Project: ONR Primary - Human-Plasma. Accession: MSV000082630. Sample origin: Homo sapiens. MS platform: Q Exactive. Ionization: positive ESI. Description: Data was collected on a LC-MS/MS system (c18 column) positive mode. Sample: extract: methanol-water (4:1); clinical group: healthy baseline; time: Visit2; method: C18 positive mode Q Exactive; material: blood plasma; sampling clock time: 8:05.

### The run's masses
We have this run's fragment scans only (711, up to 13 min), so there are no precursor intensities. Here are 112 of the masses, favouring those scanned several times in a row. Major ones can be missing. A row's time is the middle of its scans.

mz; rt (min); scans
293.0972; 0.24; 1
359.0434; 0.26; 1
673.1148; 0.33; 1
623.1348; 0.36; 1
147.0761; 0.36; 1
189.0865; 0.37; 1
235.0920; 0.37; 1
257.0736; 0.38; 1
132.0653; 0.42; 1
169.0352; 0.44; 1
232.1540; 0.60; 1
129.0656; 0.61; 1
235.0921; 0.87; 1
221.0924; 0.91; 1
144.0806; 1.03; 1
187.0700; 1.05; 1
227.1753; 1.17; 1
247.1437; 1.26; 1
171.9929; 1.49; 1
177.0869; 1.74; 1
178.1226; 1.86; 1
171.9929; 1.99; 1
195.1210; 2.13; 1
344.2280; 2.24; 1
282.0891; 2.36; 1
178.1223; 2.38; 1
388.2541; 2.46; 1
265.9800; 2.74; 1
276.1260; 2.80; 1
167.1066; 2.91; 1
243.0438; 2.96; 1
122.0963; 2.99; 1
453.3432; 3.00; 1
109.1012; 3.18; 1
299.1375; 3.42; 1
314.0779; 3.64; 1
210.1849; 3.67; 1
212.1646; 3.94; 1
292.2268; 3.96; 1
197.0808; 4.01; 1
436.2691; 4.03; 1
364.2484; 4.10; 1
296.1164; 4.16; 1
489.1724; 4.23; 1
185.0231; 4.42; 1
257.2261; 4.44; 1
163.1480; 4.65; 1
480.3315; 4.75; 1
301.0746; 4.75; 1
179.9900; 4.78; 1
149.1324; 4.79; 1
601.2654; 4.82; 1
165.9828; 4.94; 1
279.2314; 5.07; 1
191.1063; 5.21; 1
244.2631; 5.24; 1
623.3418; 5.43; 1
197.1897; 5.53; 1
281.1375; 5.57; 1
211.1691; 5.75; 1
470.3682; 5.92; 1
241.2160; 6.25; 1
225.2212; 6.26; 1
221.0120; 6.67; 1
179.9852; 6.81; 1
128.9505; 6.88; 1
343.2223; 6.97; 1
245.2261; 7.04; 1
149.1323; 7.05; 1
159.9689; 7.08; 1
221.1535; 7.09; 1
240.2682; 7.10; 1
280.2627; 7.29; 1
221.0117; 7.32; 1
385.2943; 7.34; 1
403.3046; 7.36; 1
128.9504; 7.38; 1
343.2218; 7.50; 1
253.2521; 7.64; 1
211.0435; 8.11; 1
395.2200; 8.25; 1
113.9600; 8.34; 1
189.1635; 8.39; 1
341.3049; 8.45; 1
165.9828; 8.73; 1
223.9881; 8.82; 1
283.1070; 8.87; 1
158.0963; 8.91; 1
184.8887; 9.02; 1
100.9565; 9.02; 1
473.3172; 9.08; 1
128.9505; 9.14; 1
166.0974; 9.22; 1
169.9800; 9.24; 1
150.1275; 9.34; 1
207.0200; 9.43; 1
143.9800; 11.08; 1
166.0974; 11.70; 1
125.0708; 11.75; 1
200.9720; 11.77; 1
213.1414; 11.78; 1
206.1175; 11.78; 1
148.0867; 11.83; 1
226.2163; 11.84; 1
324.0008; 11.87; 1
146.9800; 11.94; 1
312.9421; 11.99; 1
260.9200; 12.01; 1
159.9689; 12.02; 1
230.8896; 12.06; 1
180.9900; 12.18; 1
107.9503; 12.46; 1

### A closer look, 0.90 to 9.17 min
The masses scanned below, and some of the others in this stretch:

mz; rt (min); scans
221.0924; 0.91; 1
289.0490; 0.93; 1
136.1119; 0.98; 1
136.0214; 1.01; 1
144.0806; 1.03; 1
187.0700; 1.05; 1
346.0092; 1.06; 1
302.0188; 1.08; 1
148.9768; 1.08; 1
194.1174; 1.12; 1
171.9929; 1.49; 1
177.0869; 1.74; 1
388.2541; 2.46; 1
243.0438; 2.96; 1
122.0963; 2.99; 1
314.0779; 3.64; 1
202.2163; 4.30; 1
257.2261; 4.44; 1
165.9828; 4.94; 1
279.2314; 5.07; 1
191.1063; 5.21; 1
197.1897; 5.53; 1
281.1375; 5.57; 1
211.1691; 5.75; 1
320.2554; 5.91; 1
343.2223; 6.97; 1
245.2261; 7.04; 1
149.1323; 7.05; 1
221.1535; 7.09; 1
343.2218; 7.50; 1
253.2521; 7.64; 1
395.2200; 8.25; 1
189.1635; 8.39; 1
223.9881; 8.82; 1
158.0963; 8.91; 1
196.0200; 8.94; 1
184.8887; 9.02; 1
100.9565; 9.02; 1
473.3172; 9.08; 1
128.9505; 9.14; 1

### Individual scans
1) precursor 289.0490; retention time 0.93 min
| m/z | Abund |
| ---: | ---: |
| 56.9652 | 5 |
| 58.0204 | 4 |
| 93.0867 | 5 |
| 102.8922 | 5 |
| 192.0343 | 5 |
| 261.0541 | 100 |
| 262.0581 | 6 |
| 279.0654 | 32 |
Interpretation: Losses from the precursor: CO to 261.0541. Best ion formula, uncertain: C18H9O4+. This scan alone may not settle the call.

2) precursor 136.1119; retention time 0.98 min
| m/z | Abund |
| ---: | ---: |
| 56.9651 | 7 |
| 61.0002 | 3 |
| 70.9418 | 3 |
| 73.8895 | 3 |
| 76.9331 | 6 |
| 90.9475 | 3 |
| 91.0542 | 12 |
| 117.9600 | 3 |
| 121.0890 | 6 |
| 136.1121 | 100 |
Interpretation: Losses from the precursor: C2H7N to 91.0542. Composition C9H14N+; not identified further.

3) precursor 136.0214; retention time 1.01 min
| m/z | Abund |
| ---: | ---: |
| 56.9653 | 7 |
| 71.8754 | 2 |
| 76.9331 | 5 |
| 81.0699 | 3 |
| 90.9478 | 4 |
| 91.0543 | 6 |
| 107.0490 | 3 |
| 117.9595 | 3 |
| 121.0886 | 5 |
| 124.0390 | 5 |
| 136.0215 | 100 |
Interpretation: Best ion formula, uncertain: C7H6NS+. This scan alone may not settle the call.

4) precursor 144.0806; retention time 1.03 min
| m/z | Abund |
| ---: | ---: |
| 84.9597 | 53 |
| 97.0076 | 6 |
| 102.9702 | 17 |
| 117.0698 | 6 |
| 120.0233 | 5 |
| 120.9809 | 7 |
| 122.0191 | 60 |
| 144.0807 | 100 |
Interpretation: Best ion formula, uncertain: C10H10N+. May be an in-source fragment. Some main peaks are unassigned, so the spectrum may be mixed.

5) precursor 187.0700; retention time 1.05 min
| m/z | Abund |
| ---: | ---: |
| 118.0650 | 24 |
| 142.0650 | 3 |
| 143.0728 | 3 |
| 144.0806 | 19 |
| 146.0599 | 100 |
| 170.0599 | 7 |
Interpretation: Low-mass fragments fit 118.0650 C8H8N+.

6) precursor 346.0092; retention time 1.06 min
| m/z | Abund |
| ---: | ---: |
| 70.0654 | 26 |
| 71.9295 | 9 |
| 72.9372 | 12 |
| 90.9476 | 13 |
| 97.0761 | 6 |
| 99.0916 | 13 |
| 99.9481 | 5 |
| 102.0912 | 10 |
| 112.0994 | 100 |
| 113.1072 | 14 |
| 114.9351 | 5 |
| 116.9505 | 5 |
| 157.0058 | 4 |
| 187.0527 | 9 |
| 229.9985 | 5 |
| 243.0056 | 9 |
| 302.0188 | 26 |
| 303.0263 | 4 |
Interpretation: Losses from the precursor: CO2 to 302.0188. Low-mass fragments fit 113.1072 C6H13N2+, 102.0912 C5H12NO+, 99.0916 C5H11N2+, 97.0761 C5H9N2+, 70.0654 C4H8N+.

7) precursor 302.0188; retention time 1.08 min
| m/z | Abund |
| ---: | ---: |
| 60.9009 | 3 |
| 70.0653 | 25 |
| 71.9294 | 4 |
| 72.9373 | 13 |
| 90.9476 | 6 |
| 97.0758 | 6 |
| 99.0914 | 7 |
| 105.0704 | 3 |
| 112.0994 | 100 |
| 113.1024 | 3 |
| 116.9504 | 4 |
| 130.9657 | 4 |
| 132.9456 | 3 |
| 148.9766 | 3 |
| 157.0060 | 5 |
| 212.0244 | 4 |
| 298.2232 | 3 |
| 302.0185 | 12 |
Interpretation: Low-mass fragments fit 99.0914 C5H11N2+, 97.0758 C5H9N2+, 70.0653 C4H8N+.

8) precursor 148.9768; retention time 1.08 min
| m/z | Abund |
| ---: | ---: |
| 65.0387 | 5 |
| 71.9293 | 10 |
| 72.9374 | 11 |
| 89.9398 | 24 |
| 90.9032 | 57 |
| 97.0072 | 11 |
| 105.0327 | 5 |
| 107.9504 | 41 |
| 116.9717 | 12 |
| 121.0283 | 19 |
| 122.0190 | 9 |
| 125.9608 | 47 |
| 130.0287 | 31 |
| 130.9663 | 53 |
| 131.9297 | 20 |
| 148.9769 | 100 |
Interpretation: Likely inorganic or metal-containing ion.

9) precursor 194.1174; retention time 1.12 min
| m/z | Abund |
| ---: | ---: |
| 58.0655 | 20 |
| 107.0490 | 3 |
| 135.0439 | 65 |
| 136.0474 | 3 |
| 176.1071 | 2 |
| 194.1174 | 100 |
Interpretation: Losses from the precursor: C3H9N to 135.0439. [M]+ of C11H16NO2; a weak lead is (4-carboxyphenyl)methyl-trimethylazanium, C[N+](C)(C)Cc1ccc(C(=O)O)cc1 or something close to it.
Structure candidates for C11H16NO2 [M]+, most likely first: (4-carboxyphenyl)methyl-trimethylazanium, C[N+](C)(C)Cc1ccc(C(=O)O)cc1: 0.39; (3-carboxyphenyl)methyl-trimethylazanium, C[N+](C)(C)Cc1cccc(C(=O)O)c1: 0.06; none of these: 0.55

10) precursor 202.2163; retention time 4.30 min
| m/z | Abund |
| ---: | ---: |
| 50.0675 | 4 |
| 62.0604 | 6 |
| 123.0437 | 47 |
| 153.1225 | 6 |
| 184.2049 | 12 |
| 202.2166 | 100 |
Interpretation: Losses from the precursor: H2O to 184.2049. Best ion formula, uncertain: C12H28NO+.

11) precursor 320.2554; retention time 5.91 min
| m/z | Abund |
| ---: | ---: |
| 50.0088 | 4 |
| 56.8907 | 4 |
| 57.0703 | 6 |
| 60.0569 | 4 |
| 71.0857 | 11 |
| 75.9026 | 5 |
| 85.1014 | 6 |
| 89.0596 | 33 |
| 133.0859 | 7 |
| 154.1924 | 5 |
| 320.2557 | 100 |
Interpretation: Low-mass fragments fit 133.0859 C6H13O3+, 89.0596 C4H9O2+, 85.1014 C6H13+, 71.0857 C5H11+, 57.0703 C4H9+.

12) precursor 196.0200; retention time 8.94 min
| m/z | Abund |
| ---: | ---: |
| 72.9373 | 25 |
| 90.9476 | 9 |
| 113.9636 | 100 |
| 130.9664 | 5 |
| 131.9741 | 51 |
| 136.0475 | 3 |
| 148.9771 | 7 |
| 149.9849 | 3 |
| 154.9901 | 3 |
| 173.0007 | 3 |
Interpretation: Likely inorganic or metal-containing ion.

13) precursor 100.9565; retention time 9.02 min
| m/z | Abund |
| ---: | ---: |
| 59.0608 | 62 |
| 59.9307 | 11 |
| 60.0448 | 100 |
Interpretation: No annotation.

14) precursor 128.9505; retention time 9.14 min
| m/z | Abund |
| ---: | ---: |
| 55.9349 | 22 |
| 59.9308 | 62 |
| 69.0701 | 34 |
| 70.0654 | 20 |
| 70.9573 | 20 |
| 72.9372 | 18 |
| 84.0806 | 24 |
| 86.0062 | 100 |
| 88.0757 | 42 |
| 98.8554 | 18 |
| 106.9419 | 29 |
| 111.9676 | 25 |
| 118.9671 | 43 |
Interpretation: Likely inorganic or metal-containing ion. This scan alone may not settle the call.

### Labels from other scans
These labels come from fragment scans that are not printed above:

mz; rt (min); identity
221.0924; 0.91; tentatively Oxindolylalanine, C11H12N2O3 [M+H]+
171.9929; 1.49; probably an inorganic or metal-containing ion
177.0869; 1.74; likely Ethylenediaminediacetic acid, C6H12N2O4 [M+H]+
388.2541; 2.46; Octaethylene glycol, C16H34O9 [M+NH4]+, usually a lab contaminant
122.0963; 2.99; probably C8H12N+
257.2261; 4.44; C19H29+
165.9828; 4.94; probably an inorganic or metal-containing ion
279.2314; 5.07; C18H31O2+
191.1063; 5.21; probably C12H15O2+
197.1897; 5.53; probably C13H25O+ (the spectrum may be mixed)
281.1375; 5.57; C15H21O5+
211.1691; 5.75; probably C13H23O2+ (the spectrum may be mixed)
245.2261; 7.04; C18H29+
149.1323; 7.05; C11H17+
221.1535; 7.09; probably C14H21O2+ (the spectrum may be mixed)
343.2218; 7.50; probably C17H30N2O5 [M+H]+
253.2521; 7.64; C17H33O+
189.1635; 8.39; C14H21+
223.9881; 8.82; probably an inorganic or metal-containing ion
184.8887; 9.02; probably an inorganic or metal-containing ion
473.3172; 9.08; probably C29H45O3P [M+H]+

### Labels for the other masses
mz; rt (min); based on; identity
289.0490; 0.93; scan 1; tentatively C18H9O4+
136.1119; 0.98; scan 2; probably C9H14N+
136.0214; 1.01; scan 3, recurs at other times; tentatively C7H6NS+ (perhaps background, or a peak's tail)
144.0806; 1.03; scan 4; tentatively C10H10N+ (the spectrum may be mixed)
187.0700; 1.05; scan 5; unassigned
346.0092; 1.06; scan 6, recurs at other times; unassigned (perhaps background, or a peak's tail)
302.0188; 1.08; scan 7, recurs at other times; unassigned (perhaps background, or a peak's tail)
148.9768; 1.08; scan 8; probably an inorganic or metal-containing ion
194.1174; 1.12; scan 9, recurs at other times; tentatively (4-carboxyphenyl)methyl-trimethylazanium or an isomer, C11H16NO2 [M]+, usually a lab contaminant (perhaps background, or a peak's tail)
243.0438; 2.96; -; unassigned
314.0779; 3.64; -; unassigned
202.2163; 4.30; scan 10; tentatively C12H28NO+
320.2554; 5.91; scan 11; unassigned
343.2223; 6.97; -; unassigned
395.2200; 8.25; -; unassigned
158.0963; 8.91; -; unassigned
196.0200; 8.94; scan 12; probably an inorganic or metal-containing ion
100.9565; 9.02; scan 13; unassigned
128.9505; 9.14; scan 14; probably an inorganic or metal-containing ion